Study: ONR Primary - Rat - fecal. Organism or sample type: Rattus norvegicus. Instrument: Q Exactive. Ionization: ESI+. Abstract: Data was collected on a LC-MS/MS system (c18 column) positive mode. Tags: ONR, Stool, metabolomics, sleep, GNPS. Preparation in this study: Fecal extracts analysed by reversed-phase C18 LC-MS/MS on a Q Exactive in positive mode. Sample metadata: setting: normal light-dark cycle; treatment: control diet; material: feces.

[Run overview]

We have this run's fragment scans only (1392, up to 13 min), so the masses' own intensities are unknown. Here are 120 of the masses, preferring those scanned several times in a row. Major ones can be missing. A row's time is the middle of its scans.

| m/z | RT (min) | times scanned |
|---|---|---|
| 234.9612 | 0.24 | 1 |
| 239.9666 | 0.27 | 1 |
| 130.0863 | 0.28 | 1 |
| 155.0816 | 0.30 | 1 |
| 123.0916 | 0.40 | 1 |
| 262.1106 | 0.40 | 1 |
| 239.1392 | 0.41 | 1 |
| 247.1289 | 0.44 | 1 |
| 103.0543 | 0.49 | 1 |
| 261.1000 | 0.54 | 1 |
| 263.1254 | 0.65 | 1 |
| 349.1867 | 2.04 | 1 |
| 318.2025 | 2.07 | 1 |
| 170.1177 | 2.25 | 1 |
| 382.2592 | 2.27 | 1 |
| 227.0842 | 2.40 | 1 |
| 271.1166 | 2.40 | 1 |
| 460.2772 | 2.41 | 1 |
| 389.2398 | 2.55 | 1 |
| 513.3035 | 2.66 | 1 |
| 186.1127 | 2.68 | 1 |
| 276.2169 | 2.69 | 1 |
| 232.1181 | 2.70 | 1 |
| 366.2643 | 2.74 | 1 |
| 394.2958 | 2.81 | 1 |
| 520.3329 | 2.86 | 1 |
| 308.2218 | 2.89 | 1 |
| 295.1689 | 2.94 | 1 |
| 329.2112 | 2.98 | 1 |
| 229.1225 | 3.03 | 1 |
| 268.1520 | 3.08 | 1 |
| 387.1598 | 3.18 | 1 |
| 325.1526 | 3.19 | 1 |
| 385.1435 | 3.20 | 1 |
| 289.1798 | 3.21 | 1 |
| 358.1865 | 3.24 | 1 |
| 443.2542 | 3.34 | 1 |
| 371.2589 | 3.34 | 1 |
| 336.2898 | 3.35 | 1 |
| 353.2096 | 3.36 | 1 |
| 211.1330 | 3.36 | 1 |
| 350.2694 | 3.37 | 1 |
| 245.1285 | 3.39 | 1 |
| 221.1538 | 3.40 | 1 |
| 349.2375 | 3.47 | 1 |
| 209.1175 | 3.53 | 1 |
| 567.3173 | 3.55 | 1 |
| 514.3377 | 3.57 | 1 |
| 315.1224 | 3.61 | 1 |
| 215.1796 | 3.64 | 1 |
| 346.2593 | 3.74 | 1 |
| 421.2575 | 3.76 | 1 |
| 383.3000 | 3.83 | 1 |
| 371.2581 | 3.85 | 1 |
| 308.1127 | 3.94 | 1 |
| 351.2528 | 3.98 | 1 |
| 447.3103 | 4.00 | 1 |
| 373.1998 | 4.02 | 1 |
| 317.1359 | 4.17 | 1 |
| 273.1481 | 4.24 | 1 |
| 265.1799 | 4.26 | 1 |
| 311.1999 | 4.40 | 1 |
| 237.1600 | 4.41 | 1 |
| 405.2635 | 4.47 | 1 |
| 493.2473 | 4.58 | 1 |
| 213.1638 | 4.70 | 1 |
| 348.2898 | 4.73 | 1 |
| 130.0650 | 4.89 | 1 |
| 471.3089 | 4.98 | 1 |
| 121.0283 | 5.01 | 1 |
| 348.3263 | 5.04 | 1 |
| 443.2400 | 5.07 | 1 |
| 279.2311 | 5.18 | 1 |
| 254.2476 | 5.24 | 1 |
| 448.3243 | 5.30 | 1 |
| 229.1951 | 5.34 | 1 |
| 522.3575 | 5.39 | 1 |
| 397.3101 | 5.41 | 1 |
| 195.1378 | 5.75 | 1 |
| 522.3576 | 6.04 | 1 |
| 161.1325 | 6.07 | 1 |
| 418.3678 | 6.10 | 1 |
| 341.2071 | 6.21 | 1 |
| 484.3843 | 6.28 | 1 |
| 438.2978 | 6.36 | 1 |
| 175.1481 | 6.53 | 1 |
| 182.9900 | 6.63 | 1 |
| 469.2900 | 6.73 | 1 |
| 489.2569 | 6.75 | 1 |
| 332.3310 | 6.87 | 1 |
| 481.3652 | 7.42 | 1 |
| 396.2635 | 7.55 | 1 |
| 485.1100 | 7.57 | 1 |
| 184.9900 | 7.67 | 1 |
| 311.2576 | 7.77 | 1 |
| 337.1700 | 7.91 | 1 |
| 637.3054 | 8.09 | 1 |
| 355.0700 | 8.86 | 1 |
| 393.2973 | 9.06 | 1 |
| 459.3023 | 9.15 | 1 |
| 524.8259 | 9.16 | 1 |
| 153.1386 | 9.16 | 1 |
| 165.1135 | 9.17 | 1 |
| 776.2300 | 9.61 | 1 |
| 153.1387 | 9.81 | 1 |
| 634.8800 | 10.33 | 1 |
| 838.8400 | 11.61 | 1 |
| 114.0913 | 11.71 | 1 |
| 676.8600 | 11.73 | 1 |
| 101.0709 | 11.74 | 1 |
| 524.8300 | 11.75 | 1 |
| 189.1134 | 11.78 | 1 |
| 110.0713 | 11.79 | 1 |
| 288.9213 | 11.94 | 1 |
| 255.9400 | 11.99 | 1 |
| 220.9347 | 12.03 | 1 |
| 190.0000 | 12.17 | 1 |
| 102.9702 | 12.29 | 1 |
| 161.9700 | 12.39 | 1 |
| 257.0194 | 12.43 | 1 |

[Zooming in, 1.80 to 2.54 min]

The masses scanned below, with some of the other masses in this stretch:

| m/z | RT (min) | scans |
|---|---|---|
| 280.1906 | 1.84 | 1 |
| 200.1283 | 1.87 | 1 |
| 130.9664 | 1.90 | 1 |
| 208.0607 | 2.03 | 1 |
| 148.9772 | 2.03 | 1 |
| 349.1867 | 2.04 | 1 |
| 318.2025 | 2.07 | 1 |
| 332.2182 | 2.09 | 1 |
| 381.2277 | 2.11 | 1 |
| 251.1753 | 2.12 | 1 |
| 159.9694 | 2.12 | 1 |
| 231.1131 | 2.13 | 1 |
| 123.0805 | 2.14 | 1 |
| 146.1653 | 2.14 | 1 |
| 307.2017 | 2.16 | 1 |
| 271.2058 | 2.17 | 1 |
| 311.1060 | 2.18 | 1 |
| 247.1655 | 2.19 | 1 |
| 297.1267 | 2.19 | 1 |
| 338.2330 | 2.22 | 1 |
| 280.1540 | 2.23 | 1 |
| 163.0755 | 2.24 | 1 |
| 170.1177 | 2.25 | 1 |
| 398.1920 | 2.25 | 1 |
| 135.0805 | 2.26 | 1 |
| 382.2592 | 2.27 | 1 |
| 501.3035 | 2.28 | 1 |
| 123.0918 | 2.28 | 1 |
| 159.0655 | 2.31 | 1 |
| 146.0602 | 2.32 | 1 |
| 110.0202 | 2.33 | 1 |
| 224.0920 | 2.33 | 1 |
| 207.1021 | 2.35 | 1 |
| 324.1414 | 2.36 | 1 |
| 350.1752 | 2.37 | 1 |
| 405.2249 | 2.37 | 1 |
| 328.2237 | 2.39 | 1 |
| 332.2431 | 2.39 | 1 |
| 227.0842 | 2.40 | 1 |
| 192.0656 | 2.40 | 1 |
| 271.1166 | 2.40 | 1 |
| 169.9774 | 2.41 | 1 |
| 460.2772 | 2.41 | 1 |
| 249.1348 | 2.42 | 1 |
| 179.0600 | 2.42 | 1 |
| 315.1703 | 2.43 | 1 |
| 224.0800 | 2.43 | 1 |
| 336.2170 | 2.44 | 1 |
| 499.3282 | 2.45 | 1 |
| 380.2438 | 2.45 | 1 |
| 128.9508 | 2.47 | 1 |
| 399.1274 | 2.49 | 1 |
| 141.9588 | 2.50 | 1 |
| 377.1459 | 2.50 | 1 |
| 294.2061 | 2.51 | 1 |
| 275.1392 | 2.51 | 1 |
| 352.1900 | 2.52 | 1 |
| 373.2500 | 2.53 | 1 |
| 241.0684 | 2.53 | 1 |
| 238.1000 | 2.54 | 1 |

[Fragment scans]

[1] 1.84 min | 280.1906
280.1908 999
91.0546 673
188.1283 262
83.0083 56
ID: Ion C16H26NO3+, likely [M+H]+ of C16H25NO3; structure open. Likely class: Benzene and substituted derivatives.
Peaks:
  280.1908 precursor
  188.1283 C9H18NO3+ loss of C7H8
  91.0546 C7H7+

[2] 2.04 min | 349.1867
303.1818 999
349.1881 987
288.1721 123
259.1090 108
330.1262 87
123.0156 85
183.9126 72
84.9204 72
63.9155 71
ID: Ion formula probably C17H25N4O4+.
Peaks:
  349.1881 precursor
  303.1818 C16H23N4O2+ loss of CH2O2
  288.1721 C16H22N3O2+ loss of CH3NO2
  259.1090 C14H15N2O3+ loss of C3H10N2O

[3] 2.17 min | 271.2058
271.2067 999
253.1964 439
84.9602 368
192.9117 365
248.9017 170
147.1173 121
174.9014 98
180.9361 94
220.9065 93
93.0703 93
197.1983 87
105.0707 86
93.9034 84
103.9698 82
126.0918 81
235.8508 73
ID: Ion C19H27O+, likely [M+H]+ of C19H26O; structure open.

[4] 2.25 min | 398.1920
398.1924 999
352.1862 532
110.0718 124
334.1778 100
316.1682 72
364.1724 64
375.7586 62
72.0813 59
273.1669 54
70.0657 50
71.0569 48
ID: Mass differences fit CH2O2 to 352.1862, CH2O2 + H2O to 334.1778. Tentative formulas, best first: C18H28N3O7+, score 0.60. The first would be C18H27N3O7 as [M+H]+. If C18H28N3O7+: assigned ions: 352.1862 C17H26N3O5+, 334.1778 C17H24N3O4+, 110.0718 C5H8N3+, 72.0813 C4H10N+, 70.0657 C4H8N+.

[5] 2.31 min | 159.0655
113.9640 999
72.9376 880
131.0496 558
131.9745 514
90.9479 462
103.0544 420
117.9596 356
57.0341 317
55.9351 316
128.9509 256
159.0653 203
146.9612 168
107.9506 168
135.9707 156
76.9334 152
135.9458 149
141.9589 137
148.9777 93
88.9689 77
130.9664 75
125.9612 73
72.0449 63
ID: Ion formula probably C7H11O4+. A better scan would help confirm this. Much of the strong signal is not assigned to this ion.

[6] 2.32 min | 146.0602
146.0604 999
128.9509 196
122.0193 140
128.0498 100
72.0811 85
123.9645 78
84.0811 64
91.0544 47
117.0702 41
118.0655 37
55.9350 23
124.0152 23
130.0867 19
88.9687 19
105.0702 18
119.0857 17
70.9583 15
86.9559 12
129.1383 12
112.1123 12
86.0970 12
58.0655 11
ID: Ion formula probably C9H8NO+.

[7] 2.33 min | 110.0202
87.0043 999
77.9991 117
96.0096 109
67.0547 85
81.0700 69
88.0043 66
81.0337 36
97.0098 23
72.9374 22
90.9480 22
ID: Likely inorganic or metal-containing ion. A better scan would help confirm this.

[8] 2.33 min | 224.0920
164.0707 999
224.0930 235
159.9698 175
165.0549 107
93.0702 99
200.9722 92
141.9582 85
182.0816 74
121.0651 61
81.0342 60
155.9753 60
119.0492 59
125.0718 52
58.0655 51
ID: Ion formula probably C11H14NO4+.
Peaks:
  224.0930 precursor
  182.0816 C9H12NO3+ loss of C2H2O
  165.0549 C9H9O3+ loss of C2H5NO
  164.0707 C9H10NO2+ loss of C2H4O2
  121.0651 C8H9O+
  119.0492 C8H7O+
  93.0702 C7H9+
  81.0342 C5H5O+
  58.0655 C3H8N+

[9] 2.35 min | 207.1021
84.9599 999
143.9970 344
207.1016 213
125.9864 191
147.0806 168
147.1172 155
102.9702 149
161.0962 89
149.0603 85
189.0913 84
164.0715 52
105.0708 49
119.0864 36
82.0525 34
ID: Probably not a sample metabolite as such: calcium adduct ion, CaC6H19N2O3+.

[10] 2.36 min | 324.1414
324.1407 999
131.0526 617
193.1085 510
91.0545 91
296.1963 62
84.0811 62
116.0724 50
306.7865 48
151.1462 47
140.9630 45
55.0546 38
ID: By mass alone: 91.0545 C7H7+, 84.0811 C5H10N+, 55.0546 C4H7+.

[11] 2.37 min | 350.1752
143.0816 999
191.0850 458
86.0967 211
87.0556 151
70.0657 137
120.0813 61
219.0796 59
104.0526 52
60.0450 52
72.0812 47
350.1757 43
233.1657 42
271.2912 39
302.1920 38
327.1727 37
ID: Ion C14H28N3O5S+, likely [M+H]+ of C14H27N3O5S; structure open. Likely class: Carboxylic acids and derivatives.
Peaks:
  350.1757 precursor
  219.0796 C8H15N2O3S+
  191.0850 C7H15N2O2S+
  143.0816 C6H11N2O2+
  120.0813 C8H10N+
  104.0526 C4H10NS+
  87.0556 C3H7N2O+
  86.0967 C5H12N+
  72.0812 C4H10N+
  70.0657 C4H8N+
  60.0450 C2H6NO+
Ranked candidates for C14H27N3O5S [M+H]+:
  Ser-Met-Leu, CSCCC(NC(=O)C(N)CO)C(=O)NC(CC(C)C)C(=O)O (0.20)
  Ser-Met-Ile, CCC(C)C(NC(=O)C(CCSC)NC(=O)C(N)CO)C(=O)O (0.10)
  other (0.70)

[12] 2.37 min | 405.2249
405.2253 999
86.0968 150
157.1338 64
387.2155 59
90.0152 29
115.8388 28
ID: Mass differences fit H2O to 387.2155. By mass alone: 157.1338 C8H17N2O+, 86.0968 C5H12N+. Possible markers: 86.0968 (leucine or isoleucine immonium). Tentative formulas, best first: C19H29N6O4+, score 0.09.

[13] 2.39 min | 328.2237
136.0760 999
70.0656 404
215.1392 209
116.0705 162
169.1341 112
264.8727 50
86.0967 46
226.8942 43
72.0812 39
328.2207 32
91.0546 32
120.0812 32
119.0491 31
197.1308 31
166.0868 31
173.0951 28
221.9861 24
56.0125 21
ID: [M+H]+ of C16H29N3O4; a weak lead is Ile-Pro-Val, CCC(C)C(N)C(=O)N1CCCC1C(=O)NC(C(=O)O)C(C)C or something close to it.
Peaks:
  328.2207 precursor
  215.1392 C10H19N2O3+
  169.1341 C9H17N2O+
  136.0760 C8H10NO+
  116.0705 C5H10NO2+
  86.0967 C5H12N+
  70.0656 C4H8N+

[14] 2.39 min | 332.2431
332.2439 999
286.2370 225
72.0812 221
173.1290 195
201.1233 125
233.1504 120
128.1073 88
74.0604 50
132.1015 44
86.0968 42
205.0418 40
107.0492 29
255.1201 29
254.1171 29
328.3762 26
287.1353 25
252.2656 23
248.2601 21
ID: Ion formula probably C17H34NO5+.
Peaks:
  332.2439 precursor
  286.2370 C16H32NO3+ loss of CH2O2
  132.1015 C6H14NO2+
  128.1073 C7H14NO+
  107.0492 C7H7O+
  86.0968 C5H12N+
  74.0604 C3H8NO+
  72.0812 C4H10N+

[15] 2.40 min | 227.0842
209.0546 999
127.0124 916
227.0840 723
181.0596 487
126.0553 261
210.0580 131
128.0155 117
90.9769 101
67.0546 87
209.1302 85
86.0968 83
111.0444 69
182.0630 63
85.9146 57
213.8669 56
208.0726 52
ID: Ion formula probably C10H15N2O2S+. A better scan would help confirm this. Much of the strong signal is not assigned to this ion.

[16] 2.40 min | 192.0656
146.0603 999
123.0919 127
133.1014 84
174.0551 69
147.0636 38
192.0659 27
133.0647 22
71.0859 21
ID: Tentatively 5-hydroxyindole-3-acetic acid, O=C(O)Cc1c[nH]c2ccc(O)cc12 (C10H9NO3, [M+H]+). Likely class: Indoles and derivatives.
Peaks:
  192.0659 precursor
  174.0551 C10H8NO2+ loss of H2O
  146.0603 C9H8NO+ loss of CH2O2
Ranked candidates for C10H9NO3 [M+H]+:
  5-hydroxyindole-3-acetic acid, O=C(O)Cc1c[nH]c2ccc(O)cc12 (0.55)
  (2-oxo-2,3-dihydro-1H-indol-3-yl)acetic acid, O=C(O)CC1C(O)=Nc2ccccc21 (0.07)
  other (0.38)

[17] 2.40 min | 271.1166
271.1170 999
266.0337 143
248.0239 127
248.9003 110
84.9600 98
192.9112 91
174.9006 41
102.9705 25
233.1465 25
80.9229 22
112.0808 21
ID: Ion formula probably C13H19O6+. A better scan would help confirm this.

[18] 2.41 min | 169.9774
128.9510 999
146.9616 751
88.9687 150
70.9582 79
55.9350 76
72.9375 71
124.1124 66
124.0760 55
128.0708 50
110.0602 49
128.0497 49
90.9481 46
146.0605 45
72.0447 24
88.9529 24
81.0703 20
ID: Likely inorganic or metal-containing ion.

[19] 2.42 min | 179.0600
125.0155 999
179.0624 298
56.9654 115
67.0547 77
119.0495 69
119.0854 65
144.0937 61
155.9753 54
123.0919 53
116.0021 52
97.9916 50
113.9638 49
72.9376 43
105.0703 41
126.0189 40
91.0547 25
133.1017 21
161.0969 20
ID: Ion C11H12Cl+, likely [M+H]+ of C11H11Cl; structure open. Likely class: Benzene and substituted derivatives.
Peaks:
  179.0624 precursor
  125.0155 C7H6Cl+ loss of C4H6
  119.0854 C9H11+ loss of C2HCl
  105.0703 C8H9+ loss of C3H3Cl
  67.0547 C5H7+

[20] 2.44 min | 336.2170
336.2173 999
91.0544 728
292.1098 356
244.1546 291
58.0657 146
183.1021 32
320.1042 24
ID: Ion formula probably C19H30NO4+.
Peaks:
  336.2173 precursor
  244.1546 C12H22NO4+ loss of C7H8
  183.1021 C10H15O3+
  91.0544 C7H7+
  58.0657 C3H8N+

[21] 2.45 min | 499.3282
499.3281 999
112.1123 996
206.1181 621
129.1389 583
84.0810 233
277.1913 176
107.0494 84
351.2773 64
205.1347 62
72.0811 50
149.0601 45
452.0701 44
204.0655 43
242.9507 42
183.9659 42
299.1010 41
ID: [M+H]+ of C28H42N4O4; a weak lead is O=C(CCc1ccccc1O)NCCCNCCCCNCCCNC(=O)CCc1ccccc1O or something close to it. Likely class: Phenols.
Peaks:
  499.3281 precursor
  277.1913 C16H25N2O2+
  206.1181 C12H16NO2+
  205.1347 C12H17N2O+
  204.0655 C11H10NO3+
  149.0601 C9H9O2+
  129.1389 C7H17N2+
  112.1123 C7H14N+
  107.0494 C7H7O+
  84.0810 C5H10N+
  72.0811 C4H10N+
Ranked candidates for C28H42N4O4 [M+H]+:
  O=C(CCc1ccccc1O)NCCCNCCCCNCCCNC(=O)CCc1ccccc1O (0.17)
  NCCCNCCCCN(CCCNC(=O)CCc1ccc(O)cc1)C(=O)CCc1ccc(O)cc1 (in silico) (0.07)
  O=C(CCc1ccc(O)cc1)NCCCNCCCCNCCCNC(=O)CCc1ccc(O)cc1 (0.04)
  other (0.72)

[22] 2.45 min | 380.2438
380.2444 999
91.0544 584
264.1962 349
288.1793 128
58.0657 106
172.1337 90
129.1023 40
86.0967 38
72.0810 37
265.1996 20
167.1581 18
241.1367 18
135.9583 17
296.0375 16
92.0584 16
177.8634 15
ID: Ion formula probably C21H34NO5+.
Peaks:
  380.2444 precursor
  264.1962 C16H26NO2+
  172.1337 C9H18NO2+
  91.0544 C7H7+
  86.0967 C5H12N+
  72.0810 C4H10N+
  58.0657 C3H8N+

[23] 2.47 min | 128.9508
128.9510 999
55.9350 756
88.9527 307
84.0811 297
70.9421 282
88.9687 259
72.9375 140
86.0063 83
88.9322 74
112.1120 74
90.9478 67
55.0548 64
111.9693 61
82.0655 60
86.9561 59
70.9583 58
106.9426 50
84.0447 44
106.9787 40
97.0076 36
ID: Likely inorganic or metal-containing ion.

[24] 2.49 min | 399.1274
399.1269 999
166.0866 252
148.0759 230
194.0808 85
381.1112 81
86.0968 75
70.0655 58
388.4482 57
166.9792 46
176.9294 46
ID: [M+Na]+ of C17H20N4O6, probably Riboflavin, Cc1cc2nc3c(=O)[nH]c(=O)nc-3n(CC(O)C(O)C(O)CO)c2cc1C.
Peaks:
  399.1269 precursor
  194.0808 C10H12NO3+
  166.0866 C9H12NO2+
  148.0759 C9H10NO+
  86.0968 C5H12N+
  70.0655 C4H8N+
Ranked candidates for C17H20N4O6 [M+Na]+:
  Riboflavin, Cc1cc2nc3c(=O)[nH]c(=O)nc-3n(CC(O)C(O)C(O)CO)c2cc1C (0.83)
  other (0.17)

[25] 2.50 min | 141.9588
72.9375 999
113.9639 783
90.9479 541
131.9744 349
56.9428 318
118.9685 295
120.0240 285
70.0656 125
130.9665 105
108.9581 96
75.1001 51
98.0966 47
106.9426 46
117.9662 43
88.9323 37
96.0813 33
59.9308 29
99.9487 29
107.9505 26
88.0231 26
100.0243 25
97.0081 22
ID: Likely inorganic or metal-containing ion.

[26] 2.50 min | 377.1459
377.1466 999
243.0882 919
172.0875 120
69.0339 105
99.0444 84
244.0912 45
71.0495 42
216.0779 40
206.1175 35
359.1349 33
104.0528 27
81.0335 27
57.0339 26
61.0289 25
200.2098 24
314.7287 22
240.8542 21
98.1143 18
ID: Appears at about the same time as scan 24, and the two masses fit one molecule, C17H20N4O6, as [M+Na]+ there and [M+H]+ here. [M+H]+, C17H20N4O6, Cc1cc2nc3c(O)nc(=O)nc-3n(CC(O)C(O)C(O)CO)c2cc1C, Riboflavin [level 2]. (Organoheterocyclic compounds / Pteridines and derivatives).
Peaks:
  377.1466 precursor
  359.1349 C17H19N4O5+ loss of H2O
  243.0882 C12H11N4O2+ (piece *n1c2nc(=O)nc(O)c-2nc2cc(C)c(C)cc21)
  216.0779 C11H10N3O2+
  172.0875 C10H10N3+
  99.0444 C5H7O2+
  81.0335 C5H5O+
  71.0495 C4H7O+
  69.0339 C4H5O+
  61.0289 C2H5O2+
  57.0339 C3H5O+

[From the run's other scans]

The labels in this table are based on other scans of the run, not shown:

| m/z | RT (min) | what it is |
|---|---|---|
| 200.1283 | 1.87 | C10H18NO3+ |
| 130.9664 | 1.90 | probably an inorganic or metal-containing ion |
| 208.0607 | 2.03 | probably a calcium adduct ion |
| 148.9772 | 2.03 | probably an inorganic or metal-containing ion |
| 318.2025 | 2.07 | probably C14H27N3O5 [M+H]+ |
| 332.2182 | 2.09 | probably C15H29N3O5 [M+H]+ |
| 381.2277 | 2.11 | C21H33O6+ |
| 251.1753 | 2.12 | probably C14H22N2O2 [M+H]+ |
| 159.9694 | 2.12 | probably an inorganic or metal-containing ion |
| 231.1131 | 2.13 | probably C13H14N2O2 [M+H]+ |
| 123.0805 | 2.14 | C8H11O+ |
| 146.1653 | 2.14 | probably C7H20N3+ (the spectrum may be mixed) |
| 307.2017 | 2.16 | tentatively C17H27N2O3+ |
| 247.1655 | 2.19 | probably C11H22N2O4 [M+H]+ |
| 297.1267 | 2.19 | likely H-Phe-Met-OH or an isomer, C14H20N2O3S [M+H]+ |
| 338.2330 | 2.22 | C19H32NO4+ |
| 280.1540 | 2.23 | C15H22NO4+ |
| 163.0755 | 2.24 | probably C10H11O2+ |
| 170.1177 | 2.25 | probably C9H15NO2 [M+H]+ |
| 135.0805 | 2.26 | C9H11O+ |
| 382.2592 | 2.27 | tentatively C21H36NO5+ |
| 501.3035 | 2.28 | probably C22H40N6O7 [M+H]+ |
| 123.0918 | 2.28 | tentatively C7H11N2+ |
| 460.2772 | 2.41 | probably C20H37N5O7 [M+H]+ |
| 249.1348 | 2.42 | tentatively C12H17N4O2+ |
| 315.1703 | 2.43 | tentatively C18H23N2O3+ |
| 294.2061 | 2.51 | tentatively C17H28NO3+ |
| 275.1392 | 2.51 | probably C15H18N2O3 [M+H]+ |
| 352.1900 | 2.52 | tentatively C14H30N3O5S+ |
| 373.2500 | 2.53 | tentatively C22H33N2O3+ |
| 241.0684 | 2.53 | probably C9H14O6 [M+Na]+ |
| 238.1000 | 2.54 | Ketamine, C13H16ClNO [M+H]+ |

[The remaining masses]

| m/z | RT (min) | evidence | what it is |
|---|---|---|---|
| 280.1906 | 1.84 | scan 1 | probably C16H25NO3 [M+H]+ |
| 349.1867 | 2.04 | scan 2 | tentatively C17H25N4O4+ |
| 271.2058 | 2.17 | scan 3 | probably C19H26O [M+H]+ |
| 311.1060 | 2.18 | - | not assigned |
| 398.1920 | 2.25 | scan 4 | not assigned |
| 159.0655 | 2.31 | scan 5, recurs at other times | tentatively C7H11O4+ (the spectrum may be mixed) (perhaps background, or a peak's tail) |
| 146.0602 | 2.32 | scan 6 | tentatively C9H8NO+ |
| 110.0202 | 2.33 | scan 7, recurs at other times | probably an inorganic or metal-containing ion (perhaps background, or a peak's tail) |
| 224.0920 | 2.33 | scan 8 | tentatively C11H14NO4+ |
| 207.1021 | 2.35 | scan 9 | probably a calcium adduct ion |
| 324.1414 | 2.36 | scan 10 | not assigned |
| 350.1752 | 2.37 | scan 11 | probably C14H27N3O5S [M+H]+ |
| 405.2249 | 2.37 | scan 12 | not assigned |
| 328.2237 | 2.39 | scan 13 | tentatively Ile-Pro-Val or an isomer, C16H29N3O4 [M+H]+ |
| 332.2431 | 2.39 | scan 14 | tentatively C17H34NO5+ |
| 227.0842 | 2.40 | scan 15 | tentatively C10H15N2O2S+ (the spectrum may be mixed) |
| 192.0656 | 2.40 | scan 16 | tentatively 5-hydroxyindole-3-acetic acid, C10H9NO3 [M+H]+ |
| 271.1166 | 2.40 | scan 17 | tentatively C13H19O6+ |
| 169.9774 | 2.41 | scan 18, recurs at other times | probably an inorganic or metal-containing ion (perhaps background, or a peak's tail) |
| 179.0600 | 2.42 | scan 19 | probably C11H11Cl [M+H]+ |
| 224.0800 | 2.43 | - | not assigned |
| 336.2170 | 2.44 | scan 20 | tentatively C19H30NO4+ |
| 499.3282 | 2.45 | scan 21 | tentatively O=C(CCc1ccccc1O)NCCCNCCCCNCCCNC(=O)CCc1ccccc1O or an isomer, C28H42N4O4 [M+H]+ |
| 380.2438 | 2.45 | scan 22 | tentatively C21H34NO5+ |
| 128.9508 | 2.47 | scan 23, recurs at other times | probably an inorganic or metal-containing ion (perhaps background, or a peak's tail) |
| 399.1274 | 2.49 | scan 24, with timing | probably [M+Na]+ of the molecule that gives 377.1459 (putatively Riboflavin) |
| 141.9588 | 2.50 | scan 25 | probably an inorganic or metal-containing ion |
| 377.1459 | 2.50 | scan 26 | putatively Riboflavin, C17H20N4O6 [M+H]+ |

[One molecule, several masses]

- At 2.50 min, 2 masses probably come from one molecule, putatively Riboflavin (C17H20N4O6): 377.1459 [M+H]+ and 399.1274 [M+Na]+.